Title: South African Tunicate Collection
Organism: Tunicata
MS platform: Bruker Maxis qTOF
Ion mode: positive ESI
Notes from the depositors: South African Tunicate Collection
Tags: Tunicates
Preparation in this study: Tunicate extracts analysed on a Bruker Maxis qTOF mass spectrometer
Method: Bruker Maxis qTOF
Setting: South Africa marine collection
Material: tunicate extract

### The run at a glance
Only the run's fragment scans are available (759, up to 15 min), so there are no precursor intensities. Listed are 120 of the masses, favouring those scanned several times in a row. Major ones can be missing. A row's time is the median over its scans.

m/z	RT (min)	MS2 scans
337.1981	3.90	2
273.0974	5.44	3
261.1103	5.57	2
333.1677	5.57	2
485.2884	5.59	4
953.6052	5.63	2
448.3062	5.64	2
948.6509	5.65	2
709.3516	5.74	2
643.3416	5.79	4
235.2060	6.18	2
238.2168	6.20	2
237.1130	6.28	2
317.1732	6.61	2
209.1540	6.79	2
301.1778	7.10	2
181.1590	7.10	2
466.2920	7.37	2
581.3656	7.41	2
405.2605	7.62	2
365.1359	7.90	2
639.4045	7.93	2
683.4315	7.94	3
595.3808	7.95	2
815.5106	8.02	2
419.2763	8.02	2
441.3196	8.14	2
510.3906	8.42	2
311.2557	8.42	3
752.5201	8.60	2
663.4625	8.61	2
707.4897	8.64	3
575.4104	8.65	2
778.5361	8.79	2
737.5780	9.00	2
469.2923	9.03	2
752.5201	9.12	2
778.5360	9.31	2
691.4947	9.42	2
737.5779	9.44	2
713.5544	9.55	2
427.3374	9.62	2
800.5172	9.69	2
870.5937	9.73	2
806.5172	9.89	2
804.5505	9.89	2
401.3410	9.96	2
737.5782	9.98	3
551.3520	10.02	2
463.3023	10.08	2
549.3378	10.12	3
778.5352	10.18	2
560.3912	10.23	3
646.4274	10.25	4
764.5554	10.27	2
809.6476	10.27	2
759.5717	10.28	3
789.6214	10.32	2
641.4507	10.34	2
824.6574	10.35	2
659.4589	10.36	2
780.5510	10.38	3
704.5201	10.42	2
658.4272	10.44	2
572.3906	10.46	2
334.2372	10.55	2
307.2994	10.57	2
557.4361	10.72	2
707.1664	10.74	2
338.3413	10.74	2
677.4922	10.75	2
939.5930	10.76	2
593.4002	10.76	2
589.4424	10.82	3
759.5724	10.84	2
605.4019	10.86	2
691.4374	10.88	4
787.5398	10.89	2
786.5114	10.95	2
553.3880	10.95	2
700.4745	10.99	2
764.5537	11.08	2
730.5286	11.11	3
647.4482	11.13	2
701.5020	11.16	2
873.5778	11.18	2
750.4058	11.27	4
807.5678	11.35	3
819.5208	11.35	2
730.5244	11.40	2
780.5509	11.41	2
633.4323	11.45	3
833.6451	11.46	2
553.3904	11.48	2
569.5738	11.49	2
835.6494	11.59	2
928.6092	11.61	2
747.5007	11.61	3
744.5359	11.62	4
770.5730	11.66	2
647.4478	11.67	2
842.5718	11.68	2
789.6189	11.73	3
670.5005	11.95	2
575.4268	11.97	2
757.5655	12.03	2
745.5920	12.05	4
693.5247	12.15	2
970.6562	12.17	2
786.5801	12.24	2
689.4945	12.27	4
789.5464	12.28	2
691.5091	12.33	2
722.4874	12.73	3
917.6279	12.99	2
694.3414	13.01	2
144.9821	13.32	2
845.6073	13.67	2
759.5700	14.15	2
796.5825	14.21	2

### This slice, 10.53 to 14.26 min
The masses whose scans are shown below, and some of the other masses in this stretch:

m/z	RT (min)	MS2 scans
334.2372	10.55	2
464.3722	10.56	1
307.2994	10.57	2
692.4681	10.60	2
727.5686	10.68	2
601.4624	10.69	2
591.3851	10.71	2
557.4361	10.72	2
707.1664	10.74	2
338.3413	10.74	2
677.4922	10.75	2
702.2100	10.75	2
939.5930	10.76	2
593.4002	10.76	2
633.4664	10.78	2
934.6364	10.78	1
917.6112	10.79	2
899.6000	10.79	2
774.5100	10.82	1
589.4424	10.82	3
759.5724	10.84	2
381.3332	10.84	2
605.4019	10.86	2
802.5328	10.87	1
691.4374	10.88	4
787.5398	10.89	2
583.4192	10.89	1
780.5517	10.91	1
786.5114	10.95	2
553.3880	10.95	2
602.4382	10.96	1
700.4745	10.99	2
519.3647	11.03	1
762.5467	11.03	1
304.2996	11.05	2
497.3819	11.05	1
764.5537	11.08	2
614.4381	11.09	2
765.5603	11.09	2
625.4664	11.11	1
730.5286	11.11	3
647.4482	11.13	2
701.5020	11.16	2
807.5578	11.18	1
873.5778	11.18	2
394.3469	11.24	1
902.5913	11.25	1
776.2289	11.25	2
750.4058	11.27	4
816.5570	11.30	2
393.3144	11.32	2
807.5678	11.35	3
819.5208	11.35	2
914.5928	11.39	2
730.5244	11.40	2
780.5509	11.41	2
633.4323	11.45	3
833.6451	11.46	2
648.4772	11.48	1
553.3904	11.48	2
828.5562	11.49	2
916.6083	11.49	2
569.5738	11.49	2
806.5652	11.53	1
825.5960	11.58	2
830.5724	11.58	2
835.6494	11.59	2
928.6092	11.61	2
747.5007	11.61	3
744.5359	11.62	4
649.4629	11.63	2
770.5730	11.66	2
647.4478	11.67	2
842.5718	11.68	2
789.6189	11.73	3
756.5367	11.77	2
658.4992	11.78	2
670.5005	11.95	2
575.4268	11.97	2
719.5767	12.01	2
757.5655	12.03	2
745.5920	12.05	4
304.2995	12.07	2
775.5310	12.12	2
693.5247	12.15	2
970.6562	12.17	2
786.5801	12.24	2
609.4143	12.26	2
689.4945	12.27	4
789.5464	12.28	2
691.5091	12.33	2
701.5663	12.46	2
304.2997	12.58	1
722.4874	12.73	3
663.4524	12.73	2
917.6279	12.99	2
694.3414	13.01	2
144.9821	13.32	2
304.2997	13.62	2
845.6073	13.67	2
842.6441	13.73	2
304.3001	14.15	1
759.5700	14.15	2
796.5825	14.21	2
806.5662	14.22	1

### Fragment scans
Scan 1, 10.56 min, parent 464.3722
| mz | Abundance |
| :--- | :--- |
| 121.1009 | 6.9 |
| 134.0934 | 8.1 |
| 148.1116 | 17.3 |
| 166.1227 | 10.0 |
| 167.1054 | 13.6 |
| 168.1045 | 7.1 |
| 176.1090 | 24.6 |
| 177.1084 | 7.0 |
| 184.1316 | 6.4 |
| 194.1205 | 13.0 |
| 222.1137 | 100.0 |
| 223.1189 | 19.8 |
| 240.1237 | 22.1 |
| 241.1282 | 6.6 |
The ion is C28H50NO4+. Likely class: Fatty Acyls.
Peak assignments:
- m/z 121.1009 C9H13+
- m/z 148.1116 C10H14N+
- m/z 166.1227 C10H16NO+
- m/z 222.1137 C12H16NO3+
- m/z 240.1237 C12H18NO4+

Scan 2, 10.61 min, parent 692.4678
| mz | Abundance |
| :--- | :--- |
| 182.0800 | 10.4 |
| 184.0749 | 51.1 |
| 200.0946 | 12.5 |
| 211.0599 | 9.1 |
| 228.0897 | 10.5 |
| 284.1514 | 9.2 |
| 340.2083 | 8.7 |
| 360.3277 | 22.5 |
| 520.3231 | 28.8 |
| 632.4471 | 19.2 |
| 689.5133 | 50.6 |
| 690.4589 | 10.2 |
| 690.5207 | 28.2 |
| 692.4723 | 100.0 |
Level 4: C39H67NO7P+.
Peak assignments:
- m/z 182.0800 C9H12NO3+
- m/z 340.2083 C25H26N+
- m/z 360.3277 C24H42NO+
- m/z 520.3231 C29H47NO5P+
- m/z 632.4471 C37H63NO5P+ (loss of C2H4O2)
- m/z 692.4723 precursor

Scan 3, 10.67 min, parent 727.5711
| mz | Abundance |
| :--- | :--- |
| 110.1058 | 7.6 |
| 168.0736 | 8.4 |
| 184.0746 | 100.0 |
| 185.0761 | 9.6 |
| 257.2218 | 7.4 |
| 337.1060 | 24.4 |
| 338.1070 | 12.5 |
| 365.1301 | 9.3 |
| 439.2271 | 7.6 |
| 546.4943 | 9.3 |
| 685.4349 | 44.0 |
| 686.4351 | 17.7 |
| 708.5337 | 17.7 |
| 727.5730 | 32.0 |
sphingomyelin; SM 36:3;O2; C41H79N2O6P; [M+H]+.
Peak assignments:
- m/z 257.2218 C14H29N2O2+
- m/z 727.5730 precursor

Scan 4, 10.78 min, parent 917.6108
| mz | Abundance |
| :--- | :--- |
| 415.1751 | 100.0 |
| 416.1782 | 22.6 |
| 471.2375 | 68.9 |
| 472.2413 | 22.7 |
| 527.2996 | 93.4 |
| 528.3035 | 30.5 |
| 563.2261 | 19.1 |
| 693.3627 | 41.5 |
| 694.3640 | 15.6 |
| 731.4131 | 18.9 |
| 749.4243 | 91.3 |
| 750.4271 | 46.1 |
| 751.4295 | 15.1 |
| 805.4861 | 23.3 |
Tentatively CC(C)(C)c1cc(CCC(=O)OCC(CO)(COC(=O)CCc2cc(C(C)(C)C)c(O)c(C(C)(C)C)c2)COC(=O)CCc2cc(C(C)(C)C)c(O)c(C(C)(C)C)c2)cc(C(C)(C)C)c1O (C56H84O10, [M+H]+).
Ranked candidates for C56H84O10 [M+H]+:
- CC(C)(C)c1cc(CCC(=O)OCC(CO)(COC(=O)CCc2cc(C(C)(C)C)c(O)c(C(C)(C)C)c2)COC(=O)CCc2cc(C(C)(C)C)c(O)c(C(C)(C)C)c2)cc(C(C)(C)C)c1O: 0.66
- none of these: 0.34
Peak assignments:
- m/z 415.1751 C23H27O7+
- m/z 471.2375 C27H35O7+
- m/z 527.2996 C31H43O7+
- m/z 563.2261 C32H35O9+
- m/z 693.3627 C40H53O10+
- m/z 731.4131 C44H59O9+
- m/z 749.4243 C44H61O10+
- m/z 805.4861 C48H69O10+

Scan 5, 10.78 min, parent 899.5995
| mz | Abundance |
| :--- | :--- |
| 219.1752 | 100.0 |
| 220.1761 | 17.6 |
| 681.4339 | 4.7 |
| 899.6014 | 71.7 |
Appears at about the same time as scan 4, and together they fit one molecule, C56H84O10, as [M+H]+ there and [M+H-H2O]+ here. The ion is then C56H83O9+.
Peak assignments:
- m/z 219.1752 C15H23O+
- m/z 681.4339 C41H61O8+
- m/z 899.6014 precursor

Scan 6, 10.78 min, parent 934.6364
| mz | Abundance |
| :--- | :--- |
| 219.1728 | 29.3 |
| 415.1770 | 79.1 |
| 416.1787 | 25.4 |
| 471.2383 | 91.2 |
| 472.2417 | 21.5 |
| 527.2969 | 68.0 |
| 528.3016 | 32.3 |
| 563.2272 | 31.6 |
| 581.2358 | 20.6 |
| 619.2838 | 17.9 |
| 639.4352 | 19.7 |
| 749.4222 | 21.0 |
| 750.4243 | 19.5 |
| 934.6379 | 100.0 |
Elutes with scan 4, and together they fit one molecule, C56H84O10, as [M+H]+ there and [M+NH4]+ here. So this ion is probably C56H88NO10+.
Peak assignments:
- m/z 415.1770 C23H27O7+
- m/z 471.2383 C27H35O7+
- m/z 581.2358 C32H37O10+
- m/z 749.4222 C44H61O10+
- m/z 750.4243 C43H60NO10+
- m/z 934.6379 precursor

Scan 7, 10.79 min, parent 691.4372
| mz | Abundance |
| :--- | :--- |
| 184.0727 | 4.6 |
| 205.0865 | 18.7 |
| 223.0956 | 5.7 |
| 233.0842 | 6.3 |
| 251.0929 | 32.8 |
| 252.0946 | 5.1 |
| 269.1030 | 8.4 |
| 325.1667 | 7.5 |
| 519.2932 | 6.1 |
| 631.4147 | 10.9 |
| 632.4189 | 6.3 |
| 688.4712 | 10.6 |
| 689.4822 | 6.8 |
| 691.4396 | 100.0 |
Best ion formula, uncertain: C37H64NaO10+.
Peak assignments:
- m/z 205.0865 C12H13O3+
- m/z 251.0929 C13H15O5+
- m/z 269.1030 C13H17O6+
- m/z 325.1667 C17H25O6+
- m/z 519.2932 C27H44NaO8+
- m/z 631.4147 C35H60NaO8+ (loss of C2H4O2)
- m/z 691.4396 precursor

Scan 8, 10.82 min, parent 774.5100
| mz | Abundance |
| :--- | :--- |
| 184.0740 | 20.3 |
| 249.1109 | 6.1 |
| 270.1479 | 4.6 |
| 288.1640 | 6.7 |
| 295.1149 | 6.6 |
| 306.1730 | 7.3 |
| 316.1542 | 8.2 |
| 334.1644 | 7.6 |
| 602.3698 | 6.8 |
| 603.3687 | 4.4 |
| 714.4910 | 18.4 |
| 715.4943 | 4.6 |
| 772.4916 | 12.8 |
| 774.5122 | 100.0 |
phosphatidylcholine; PC 36:8; C44H72NO8P; [M+H]+.
Peak assignments:
- m/z 184.0740 C5H15NO4P+
- m/z 249.1109 C14H17O4+
- m/z 306.1730 C17H24NO4+
- m/z 714.4910 C42H69NO6P+ (loss of C2H4O2)
- m/z 774.5122 precursor

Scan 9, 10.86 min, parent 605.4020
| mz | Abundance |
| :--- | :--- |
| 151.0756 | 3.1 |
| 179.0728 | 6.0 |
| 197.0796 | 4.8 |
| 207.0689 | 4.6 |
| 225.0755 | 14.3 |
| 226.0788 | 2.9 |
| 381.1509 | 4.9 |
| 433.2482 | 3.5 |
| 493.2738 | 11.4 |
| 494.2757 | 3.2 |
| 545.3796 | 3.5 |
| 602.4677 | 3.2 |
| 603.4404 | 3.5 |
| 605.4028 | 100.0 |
Best ion formula, uncertain: C33H58NaO8+. A better scan would help confirm this.

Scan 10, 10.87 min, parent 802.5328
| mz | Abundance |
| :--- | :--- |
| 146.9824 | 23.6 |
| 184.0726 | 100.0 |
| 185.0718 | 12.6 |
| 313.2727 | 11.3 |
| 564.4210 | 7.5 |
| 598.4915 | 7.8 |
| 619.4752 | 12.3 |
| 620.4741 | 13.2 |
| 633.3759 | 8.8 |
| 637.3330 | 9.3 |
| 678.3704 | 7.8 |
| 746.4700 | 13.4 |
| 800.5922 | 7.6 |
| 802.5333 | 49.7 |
Tentatively the lipid PC 38:7;O (C46H78NO9P, [M+H-H2O]+).
Peak assignments:
- m/z 184.0726 C5H15NO4P+
- m/z 313.2727 C19H37O3+
- m/z 564.4210 C33H59NO4P+
- m/z 802.5333 precursor

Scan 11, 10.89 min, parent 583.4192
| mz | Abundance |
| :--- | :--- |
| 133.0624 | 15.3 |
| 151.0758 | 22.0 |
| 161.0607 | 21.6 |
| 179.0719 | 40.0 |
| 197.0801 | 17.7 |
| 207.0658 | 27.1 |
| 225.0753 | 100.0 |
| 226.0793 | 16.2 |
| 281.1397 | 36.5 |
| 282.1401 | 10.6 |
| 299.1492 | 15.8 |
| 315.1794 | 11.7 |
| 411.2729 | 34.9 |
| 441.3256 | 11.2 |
Best ion formula, uncertain: C33H59O8+. Another ion of the same compound would help confirm this.
Peak assignments:
- m/z 151.0758 C9H11O2+
- m/z 161.0607 C10H9O2+
- m/z 179.0719 C10H11O3+
- m/z 197.0801 C10H13O4+
- m/z 207.0658 C11H11O4+
- m/z 225.0753 C11H13O5+
- m/z 281.1397 C15H21O5+
- m/z 299.1492 C15H23O6+
- m/z 315.1794 C16H27O6+
- m/z 411.2729 C23H39O6+
- m/z 441.3256 C25H45O6+

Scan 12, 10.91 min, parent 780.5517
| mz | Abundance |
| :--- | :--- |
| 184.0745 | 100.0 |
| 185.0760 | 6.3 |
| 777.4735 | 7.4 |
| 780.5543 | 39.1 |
phosphatidylcholine; PC 36:5; C44H78NO8P; [M+H]+. Sum composition; the individual chains are not resolved.

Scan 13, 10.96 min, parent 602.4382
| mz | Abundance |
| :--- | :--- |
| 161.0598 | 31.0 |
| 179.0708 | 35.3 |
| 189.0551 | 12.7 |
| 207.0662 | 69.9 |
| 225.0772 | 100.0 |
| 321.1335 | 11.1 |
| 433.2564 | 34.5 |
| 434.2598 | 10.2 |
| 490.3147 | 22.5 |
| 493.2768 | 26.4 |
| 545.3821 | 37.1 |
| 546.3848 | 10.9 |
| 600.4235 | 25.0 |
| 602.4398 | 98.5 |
Tentative formulas, best first: C36H60NO6+, score 0.17. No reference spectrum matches.

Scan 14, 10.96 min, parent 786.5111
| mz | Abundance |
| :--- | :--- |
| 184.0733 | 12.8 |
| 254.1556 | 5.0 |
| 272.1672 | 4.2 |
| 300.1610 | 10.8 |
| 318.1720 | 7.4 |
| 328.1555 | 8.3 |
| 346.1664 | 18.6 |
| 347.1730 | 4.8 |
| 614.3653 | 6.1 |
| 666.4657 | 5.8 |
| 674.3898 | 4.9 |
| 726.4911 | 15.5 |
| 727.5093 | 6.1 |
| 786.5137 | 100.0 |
Neutral losses: C2H4O2 to 726.4911. Formula: undetermined. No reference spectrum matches.

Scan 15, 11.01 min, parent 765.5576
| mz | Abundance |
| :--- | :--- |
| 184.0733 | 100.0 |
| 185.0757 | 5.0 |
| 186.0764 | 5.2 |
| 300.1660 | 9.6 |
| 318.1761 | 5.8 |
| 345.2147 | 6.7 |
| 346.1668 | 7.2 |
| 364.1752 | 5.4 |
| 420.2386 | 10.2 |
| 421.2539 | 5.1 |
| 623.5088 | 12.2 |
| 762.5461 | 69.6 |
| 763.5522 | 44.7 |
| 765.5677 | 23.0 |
Tentatively the lipid SM 38:6;O3 (C43H77N2O7P, [M+H]+).

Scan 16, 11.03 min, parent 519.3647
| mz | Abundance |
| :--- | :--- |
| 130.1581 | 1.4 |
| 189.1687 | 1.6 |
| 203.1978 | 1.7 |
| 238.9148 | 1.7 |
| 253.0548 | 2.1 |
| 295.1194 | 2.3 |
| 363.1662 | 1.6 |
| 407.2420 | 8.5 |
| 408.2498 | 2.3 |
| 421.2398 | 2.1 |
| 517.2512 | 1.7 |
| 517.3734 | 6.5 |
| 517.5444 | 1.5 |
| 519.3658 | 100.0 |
Best ion formula, uncertain: C29H52NaO6+. Another ion of the same compound would help confirm this.

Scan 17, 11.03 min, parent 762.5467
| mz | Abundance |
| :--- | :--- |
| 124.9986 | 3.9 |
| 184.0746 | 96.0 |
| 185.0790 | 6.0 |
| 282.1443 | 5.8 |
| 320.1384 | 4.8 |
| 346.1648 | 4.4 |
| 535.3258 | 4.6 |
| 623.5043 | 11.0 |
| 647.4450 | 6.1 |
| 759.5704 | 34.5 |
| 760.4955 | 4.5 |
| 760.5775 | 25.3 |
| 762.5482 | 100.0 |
Lipid: PC O-36:7 (C44H76NO7P, [M+H]+).
Peak assignments:
- m/z 647.4450 C38H64O6P+
- m/z 762.5482 precursor

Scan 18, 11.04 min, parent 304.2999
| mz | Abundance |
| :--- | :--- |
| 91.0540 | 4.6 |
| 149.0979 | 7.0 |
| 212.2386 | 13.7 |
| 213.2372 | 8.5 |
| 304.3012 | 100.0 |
The ion is C21H38N+. Likely class: Benzene and substituted derivatives.
Peak assignments:
- m/z 91.0540 C7H7+
- m/z 212.2386 C14H30N+ (loss of C7H8)
- m/z 304.3012 precursor

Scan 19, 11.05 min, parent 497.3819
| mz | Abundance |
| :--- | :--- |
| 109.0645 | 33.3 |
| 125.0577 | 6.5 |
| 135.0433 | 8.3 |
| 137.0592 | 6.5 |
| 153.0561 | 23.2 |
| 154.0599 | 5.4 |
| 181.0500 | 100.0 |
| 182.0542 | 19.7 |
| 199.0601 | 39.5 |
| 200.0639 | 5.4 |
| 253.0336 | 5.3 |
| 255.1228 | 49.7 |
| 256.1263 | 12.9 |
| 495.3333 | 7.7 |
C29H53O6+; most likely C29H52O6 as [M+H]+. No structure assigned.
Peak assignments:
- m/z 109.0645 C7H9O+
- m/z 135.0433 C8H7O2+
- m/z 137.0592 C8H9O2+
- m/z 153.0561 C8H9O3+
- m/z 181.0500 C9H9O4+
- m/z 199.0601 C9H11O5+
- m/z 255.1228 C13H19O5+

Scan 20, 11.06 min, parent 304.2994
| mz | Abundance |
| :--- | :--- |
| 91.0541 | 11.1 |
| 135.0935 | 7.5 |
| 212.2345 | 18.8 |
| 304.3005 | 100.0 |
Best ion formula, uncertain: C21H38N+.

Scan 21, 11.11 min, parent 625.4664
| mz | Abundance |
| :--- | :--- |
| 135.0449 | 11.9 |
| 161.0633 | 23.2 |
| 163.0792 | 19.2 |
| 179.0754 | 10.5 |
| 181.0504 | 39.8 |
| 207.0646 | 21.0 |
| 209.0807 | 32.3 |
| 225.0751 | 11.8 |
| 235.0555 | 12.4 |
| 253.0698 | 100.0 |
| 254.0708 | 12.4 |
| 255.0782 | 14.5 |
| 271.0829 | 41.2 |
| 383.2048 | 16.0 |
Best ion formula, uncertain: C36H65O8+.
Peak assignments:
- m/z 135.0449 C8H7O2+
- m/z 181.0504 C9H9O4+
- m/z 207.0646 C11H11O4+
- m/z 209.0807 C11H13O4+
- m/z 225.0751 C11H13O5+
- m/z 253.0698 C12H13O6+
- m/z 271.0829 C12H15O7+
- m/z 383.2048 C20H31O7+

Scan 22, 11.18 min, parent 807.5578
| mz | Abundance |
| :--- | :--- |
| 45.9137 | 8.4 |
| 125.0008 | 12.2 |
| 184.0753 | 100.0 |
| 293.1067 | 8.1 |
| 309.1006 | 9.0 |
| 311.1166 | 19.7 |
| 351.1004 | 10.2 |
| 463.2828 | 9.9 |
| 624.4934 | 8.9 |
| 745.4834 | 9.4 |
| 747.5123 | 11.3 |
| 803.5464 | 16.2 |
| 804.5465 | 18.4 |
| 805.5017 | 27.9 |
Tentatively the lipid SM 40:7;O4 (C45H79N2O8P, [M+H]+). A better scan would help confirm this.
Peak assignments:
- m/z 125.0008 C2H6O4P+
- m/z 184.0753 C12H10NO+
- m/z 747.5123 C42H72N2O7P+ (loss of C3H8O)

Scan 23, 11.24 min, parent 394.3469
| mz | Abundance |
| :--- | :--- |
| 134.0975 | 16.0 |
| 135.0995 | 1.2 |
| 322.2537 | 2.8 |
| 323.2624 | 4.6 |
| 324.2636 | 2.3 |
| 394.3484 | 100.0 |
[M+H]+ of C28H43N, probably DODPA, CC(C)(C)CC(C)(C)c1ccc(Nc2ccc(C(C)(C)CC(C)(C)C)cc2)cc1. Likely class: Benzene and substituted derivatives.
Ranked candidates for C28H43N [M+H]+:
- DODPA, CC(C)(C)CC(C)(C)c1ccc(Nc2ccc(C(C)(C)CC(C)(C)C)cc2)cc1: 0.71
- CCCCCC(C)(C)c1ccc(Nc2ccc(C(C)(C)CCCCC)cc2)cc1: 0.12
- CCC(C)(C)C(C)(C)c1ccc(Nc2ccc(C(C)(C)C(C)(C)CC)cc2)cc1: 0.04
- none of these: 0.13
Peak assignments:
- m/z 134.0975 C9H12N+
- m/z 322.2537 C23H32N+ (piece *C(C)(C)c1ccc(Nc2ccc(C(C)(C)CC(C)(C)C)cc2)cc1)
- m/z 394.3484 precursor

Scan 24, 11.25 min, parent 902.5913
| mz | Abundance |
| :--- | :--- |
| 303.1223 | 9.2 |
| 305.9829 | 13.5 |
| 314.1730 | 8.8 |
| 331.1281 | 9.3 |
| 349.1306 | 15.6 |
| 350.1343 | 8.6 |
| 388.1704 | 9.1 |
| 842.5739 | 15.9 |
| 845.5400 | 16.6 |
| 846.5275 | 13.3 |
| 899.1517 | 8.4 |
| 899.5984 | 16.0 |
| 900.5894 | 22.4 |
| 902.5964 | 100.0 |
Neutral losses: C4H8 to 846.5275, C2H4O2 to 842.5739. Formula: undetermined. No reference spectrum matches.

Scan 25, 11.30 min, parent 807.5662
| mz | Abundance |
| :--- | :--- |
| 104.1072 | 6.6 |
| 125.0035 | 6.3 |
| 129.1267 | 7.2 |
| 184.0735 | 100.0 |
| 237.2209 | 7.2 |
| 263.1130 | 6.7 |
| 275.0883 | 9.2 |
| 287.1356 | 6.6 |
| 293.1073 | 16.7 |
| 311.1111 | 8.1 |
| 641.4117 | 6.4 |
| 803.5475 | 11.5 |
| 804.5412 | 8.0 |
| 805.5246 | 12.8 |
Likely the lipid SM 40:7;O4 (C45H79N2O8P, [M+H]+).
Peak assignments:
- m/z 104.1072 C5H14NO+
- m/z 129.1267 C8H17O+
- m/z 184.0735 C5H15NO4P+
- m/z 237.2209 C16H29O+
- m/z 287.1356 C9H24N2O6P+

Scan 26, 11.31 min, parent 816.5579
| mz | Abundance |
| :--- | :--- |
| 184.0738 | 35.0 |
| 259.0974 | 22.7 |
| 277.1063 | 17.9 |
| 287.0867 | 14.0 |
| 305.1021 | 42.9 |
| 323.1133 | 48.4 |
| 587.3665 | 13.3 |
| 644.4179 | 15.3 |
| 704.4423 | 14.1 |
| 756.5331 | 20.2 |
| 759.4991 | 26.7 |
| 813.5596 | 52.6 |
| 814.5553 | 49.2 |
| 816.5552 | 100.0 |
Precursor ion composition C47H79NO8P+; no structure assigned.
Peak assignments:
- m/z 184.0738 C5H15NO4P+
- m/z 259.0974 C15H15O4+
- m/z 756.5331 C45H75NO6P+ (loss of C2H4O2)
- m/z 759.4991 C44H72O8P+ (loss of C3H7N)
- m/z 816.5552 precursor

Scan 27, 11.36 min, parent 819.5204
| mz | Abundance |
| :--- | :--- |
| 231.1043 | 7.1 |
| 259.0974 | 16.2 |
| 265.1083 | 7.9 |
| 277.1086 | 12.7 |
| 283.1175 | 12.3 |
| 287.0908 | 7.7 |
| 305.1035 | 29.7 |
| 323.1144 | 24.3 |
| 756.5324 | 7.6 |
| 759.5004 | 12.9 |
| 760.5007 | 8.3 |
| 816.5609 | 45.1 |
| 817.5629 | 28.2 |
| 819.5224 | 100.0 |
C44H76NaO12+; most likely C44H76O12 as [M+Na]+. No structure assigned.
Peak assignments:
- m/z 259.0974 C15H15O4+
- m/z 265.1083 C14H17O5+
- m/z 277.1086 C15H17O5+
- m/z 305.1035 C16H17O6+
- m/z 323.1144 C16H19O7+
- m/z 759.5004 C42H72NaO10+ (loss of C2H4O2)
- m/z 819.5224 precursor

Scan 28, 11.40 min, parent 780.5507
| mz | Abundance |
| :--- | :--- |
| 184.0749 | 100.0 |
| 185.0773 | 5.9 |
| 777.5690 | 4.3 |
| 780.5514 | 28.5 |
PC 36:5, C44H78NO8P, [M+H]+; phosphatidylcholine by its class-specific fragments.

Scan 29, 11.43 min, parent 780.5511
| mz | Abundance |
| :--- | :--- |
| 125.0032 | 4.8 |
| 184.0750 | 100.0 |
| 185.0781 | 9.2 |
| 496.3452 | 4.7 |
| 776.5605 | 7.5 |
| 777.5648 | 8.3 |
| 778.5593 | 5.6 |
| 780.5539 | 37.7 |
C44H79NO8P+; most likely C44H78NO8P as [M+H]+. No structure assigned. Likely class: Glycerophospholipids.

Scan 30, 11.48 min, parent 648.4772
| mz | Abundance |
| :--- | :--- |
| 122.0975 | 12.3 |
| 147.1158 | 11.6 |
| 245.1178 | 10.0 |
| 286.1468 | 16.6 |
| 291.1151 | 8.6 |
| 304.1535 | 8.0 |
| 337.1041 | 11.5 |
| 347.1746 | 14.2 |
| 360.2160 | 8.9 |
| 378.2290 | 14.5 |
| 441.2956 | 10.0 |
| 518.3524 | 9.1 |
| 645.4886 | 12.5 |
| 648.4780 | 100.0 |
By mass alone: 122.0975 C8H12N+. Formula: undetermined. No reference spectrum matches.

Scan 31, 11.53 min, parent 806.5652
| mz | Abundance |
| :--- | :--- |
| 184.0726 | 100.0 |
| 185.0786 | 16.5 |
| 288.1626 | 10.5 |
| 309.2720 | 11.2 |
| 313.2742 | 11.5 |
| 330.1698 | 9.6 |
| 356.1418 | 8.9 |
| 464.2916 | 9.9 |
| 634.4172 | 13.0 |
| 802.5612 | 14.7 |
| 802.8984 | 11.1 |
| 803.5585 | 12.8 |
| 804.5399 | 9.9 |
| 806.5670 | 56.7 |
Lipid: PC 38:6 (C46H80NO8P, [M+H]+). Only the total of carbons and double bonds is known.
Peak assignments:
- m/z 184.0726 C5H15NO4P+
- m/z 313.2742 C19H37O3+
- m/z 464.2916 C26H43NO4P+
- m/z 806.5670 precursor

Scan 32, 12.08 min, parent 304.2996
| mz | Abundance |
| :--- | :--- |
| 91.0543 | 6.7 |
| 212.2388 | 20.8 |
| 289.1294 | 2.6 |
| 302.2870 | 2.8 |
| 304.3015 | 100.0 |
The ion is C21H38N+. Likely class: Benzene and substituted derivatives.
Peak assignments:
- m/z 91.0543 C7H7+
- m/z 212.2388 C14H30N+ (loss of C7H8)
- m/z 304.3015 precursor

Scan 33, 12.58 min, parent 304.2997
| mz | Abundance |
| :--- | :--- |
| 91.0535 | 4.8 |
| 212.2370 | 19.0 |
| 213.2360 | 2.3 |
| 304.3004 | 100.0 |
Benzododecinium, CCCCCCCCCCCC[N+](C)(C)Cc1ccccc1 or a close isomer (C21H38N, [M]+). Likely class: Benzene and substituted derivatives.
Peak assignments:
- m/z 91.0535 C7H7+
- m/z 212.2370 C14H30N+ (loss of C7H8)
- m/z 304.3004 precursor

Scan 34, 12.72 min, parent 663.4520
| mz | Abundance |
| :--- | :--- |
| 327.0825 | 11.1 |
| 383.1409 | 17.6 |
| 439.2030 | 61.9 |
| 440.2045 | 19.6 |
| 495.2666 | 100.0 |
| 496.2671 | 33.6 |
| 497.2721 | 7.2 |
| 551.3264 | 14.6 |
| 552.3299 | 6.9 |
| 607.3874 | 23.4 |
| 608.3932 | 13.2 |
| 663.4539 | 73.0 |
Putatively Tris(2,4-di-tert-butylphenyl)phosphate (C42H63O4P, [M+H]+): CC(C)(C)c1ccc(OP(=O)(Oc2ccc(C(C)(C)C)cc2C(C)(C)C)Oc2ccc(C(C)(C)C)cc2C(C)(C)C)c(C(C)(C)C)c1. (Organic acids and derivatives / Organic phosphoric acids and derivatives).
Peak assignments:
- m/z 383.1409 C22H24O4P+
- m/z 439.2030 C26H32O4P+
- m/z 495.2666 C30H40O4P+
- m/z 551.3264 C34H48O4P+
- m/z 607.3874 C38H56O4P+ (loss of C4H8)
- m/z 663.4539 precursor

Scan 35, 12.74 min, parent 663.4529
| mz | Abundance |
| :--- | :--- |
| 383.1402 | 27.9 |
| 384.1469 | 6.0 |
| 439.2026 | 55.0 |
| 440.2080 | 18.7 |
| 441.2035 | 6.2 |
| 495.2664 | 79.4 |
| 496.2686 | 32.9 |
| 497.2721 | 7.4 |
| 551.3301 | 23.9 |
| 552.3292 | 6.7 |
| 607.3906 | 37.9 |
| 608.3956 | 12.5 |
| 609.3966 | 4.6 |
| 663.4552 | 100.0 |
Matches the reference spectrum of Tris(2,4-di-tert-butylphenyl)phosphate. Formula C42H63O4P, ion [M+H]+, structure CC(C)(C)c1ccc(OP(=O)(Oc2ccc(C(C)(C)C)cc2C(C)(C)C)Oc2ccc(C(C)(C)C)cc2C(C)(C)C)c(C(C)(C)C)c1. No standard was run, so an isomer is possible. Compound class: Organic phosphoric acids and derivatives.
Peak assignments:
- m/z 383.1402 C22H24O4P+
- m/z 439.2026 C26H32O4P+
- m/z 495.2664 C30H40O4P+
- m/z 551.3301 C34H48O4P+
- m/z 607.3906 C38H56O4P+ (loss of C4H8)
- m/z 663.4552 precursor

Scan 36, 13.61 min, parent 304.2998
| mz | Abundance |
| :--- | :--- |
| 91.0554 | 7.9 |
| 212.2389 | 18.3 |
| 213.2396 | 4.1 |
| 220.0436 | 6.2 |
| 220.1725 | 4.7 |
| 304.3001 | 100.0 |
The ion is C21H38N+. Likely class: Benzene and substituted derivatives.
Peak assignments:
- m/z 91.0554 C7H7+
- m/z 212.2389 C14H30N+ (loss of C7H8)
- m/z 304.3001 precursor

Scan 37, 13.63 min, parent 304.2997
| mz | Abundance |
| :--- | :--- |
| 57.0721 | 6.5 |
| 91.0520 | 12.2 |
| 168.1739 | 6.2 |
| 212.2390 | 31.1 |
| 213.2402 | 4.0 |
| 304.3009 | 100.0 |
The ion is C21H38N+. Likely class: Benzene and substituted derivatives.
Peak assignments:
- m/z 168.1739 C11H22N+
- m/z 212.2390 C14H30N+ (loss of C7H8)
- m/z 304.3009 precursor

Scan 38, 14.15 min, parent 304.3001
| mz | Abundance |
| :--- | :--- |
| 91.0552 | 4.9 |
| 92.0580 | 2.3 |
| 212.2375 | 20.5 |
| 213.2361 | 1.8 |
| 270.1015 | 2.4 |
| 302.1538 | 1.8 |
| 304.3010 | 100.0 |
Benzododecinium, CCCCCCCCCCCC[N+](C)(C)Cc1ccccc1 or a close isomer (C21H38N, [M]+). Likely class: Benzene and substituted derivatives.
Peak assignments:
- m/z 91.0552 C7H7+
- m/z 212.2375 C14H30N+ (loss of C7H8)
- m/z 304.3010 precursor

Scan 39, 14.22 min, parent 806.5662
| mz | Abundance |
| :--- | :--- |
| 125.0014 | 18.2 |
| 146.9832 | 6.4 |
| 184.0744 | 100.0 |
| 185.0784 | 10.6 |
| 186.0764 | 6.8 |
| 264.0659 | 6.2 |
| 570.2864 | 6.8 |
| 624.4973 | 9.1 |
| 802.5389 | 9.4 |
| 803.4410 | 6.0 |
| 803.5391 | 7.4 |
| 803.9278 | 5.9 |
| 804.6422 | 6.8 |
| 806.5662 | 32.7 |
C46H81NO8P+; most likely C46H80NO8P as [M+H]+. No structure assigned. Likely class: Glycerophospholipids.
Peak assignments:
- m/z 146.9832 C4H4O4P+
- m/z 184.0744 C5H15NO4P+
- m/z 806.5662 precursor

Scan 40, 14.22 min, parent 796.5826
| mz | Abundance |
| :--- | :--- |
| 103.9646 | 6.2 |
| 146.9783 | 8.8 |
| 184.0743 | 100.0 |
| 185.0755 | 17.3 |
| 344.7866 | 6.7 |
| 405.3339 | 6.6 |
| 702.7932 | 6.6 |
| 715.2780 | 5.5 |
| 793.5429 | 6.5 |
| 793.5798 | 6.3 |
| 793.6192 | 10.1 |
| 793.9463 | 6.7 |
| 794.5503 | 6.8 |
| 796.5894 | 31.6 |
C45H83NO8P+; most likely C45H82NO8P as [M+H]+. No structure assigned. Likely class: Glycerophospholipids.
Peak assignments:
- m/z 184.0743 C5H15NO4P+
- m/z 405.3339 C26H45O3+
- m/z 796.5894 precursor

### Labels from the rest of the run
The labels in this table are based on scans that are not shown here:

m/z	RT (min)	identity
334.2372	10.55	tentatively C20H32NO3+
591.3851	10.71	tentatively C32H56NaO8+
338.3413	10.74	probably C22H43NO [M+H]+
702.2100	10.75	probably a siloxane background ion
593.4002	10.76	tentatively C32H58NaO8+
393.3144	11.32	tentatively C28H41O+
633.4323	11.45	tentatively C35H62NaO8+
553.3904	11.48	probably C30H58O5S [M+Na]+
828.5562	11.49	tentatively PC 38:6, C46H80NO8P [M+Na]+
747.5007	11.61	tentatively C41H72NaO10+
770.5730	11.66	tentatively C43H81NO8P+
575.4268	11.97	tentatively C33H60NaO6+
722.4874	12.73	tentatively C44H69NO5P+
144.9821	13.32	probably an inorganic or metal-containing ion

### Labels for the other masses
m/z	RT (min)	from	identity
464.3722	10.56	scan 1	C28H50NO4+
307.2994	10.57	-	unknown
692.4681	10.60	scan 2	C39H67NO7P+
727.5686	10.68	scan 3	SM 36:3;O2, C41H79N2O6P [M+H]+
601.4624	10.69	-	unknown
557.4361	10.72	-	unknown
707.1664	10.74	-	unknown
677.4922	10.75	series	probably an ethoxylated polymer, in a series with steps of C2H4O
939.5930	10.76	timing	probably [M+Na]+ of the molecule that gives 917.6112 (C56H84O10), usually a lab contaminant
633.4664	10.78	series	probably an ethoxylated polymer, in a series with steps of C2H4O
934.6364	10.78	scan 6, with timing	probably [M+NH4]+ of the molecule that gives 917.6112 (C56H84O10), usually a lab contaminant
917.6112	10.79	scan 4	tentatively CC(C)(C)c1cc(CCC(=O)OCC(CO)(COC(=O)CCc2cc(C(C)(C)C)c(O)c(C(C)(C)C)c2)COC(=O)CCc2cc(C(C)(C)C)c(O)c(C(C)(C)C)c2)cc(C(C)(C)C)c1O, C56H84O10 [M+H]+, usually a lab contaminant
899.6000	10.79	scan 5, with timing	probably [M+H-H2O]+ of the molecule that gives 917.6112 (C56H84O10), usually a lab contaminant
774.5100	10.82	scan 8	PC 36:8, C44H72NO8P [M+H]+
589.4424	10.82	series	probably an ethoxylated polymer, in a series with steps of C2H4O
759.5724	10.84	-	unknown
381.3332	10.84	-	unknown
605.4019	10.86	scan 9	tentatively C33H58NaO8+
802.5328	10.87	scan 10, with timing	tentatively PC 38:7;O, C46H78NO9P [M+H-H2O]+, though it may just be [M+Na]+ of the molecule that gives 780.5517 (PC 36:5)
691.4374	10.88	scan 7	tentatively C37H64NaO10+
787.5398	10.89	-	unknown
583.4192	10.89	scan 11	tentatively C33H59O8+
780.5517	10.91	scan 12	PC 36:5, C44H78NO8P [M+H]+
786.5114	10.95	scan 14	unknown
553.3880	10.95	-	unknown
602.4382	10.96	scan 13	unknown
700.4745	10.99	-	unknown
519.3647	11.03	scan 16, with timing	probably [M+Na]+ of the molecule that gives 497.3819 (C29H52O6)
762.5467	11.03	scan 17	PC O-36:7, C44H76NO7P [M+H]+
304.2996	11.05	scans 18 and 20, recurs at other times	C21H38N+ (perhaps background, or a peak's tail)
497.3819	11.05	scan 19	probably C29H52O6 [M+H]+
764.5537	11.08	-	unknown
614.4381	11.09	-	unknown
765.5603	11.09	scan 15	tentatively SM 38:6;O3, C43H77N2O7P [M+H]+
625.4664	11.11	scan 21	tentatively C36H65O8+
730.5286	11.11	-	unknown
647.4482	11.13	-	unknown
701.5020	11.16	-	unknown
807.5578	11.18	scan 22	tentatively SM 40:7;O4, C45H79N2O8P [M+H]+
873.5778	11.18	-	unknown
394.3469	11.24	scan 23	likely DODPA, C28H43N [M+H]+, usually a lab contaminant
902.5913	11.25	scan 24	unknown
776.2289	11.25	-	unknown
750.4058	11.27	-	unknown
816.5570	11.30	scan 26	C47H79NO8P+
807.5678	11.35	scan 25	likely SM 40:7;O4, C45H79N2O8P [M+H]+
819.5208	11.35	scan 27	probably C44H76O12 [M+Na]+
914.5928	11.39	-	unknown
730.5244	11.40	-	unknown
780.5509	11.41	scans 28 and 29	PC 36:5, C44H78NO8P [M+H]+
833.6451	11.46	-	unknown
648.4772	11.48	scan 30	unknown
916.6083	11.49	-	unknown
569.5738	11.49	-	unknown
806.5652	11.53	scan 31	PC 38:6, C46H80NO8P [M+H]+
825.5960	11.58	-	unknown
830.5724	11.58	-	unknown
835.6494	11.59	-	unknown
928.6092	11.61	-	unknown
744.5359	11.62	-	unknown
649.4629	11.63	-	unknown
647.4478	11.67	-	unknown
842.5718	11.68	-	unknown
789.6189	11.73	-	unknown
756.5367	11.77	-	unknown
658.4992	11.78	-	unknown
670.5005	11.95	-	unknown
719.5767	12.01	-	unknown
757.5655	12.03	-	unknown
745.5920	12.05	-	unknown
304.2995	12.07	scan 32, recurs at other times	C21H38N+ (perhaps background, or a peak's tail)
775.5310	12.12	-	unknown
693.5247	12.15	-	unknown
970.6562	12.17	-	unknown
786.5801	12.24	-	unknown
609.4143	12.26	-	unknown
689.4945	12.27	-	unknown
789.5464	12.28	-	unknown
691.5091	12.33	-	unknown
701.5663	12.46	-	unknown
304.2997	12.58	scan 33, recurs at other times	Benzododecinium or an isomer, C21H38N [M]+, usually a lab contaminant (perhaps background, or a peak's tail)
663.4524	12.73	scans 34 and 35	putatively Tris(2,4-di-tert-butylphenyl)phosphate, C42H63O4P [M+H]+, usually a lab contaminant
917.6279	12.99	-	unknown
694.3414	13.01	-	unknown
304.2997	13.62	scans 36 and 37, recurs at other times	C21H38N+ (perhaps background, or a peak's tail)
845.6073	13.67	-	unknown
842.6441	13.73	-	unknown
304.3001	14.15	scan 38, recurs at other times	Benzododecinium or an isomer, C21H38N [M]+, usually a lab contaminant (perhaps background, or a peak's tail)
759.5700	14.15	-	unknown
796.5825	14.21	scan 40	probably C45H82NO8P [M+H]+
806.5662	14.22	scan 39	probably C46H80NO8P [M+H]+

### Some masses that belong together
- At 10.79 min, 4 masses probably come from one molecule, tentatively CC(C)(C)c1cc(CCC(=O)OCC(CO)(COC(=O)CCc2cc(C(C)(C)C)c(O)c(C(C)(C)C)c2)COC(=O)CCc2cc(C(C)(C)C)c(O)c(C(C)(C)C)c2)cc(C(C)(C)C)c1O (C56H84O10), usually a lab contaminant: 917.6112 [M+H]+, 939.5930 [M+Na]+, 934.6364 [M+NH4]+ and 899.6000 [M+H-H2O]+.
- At 11.05 min, 2 masses probably come from one molecule, C29H52O6: 497.3819 [M+H]+ and 519.3647 [M+Na]+.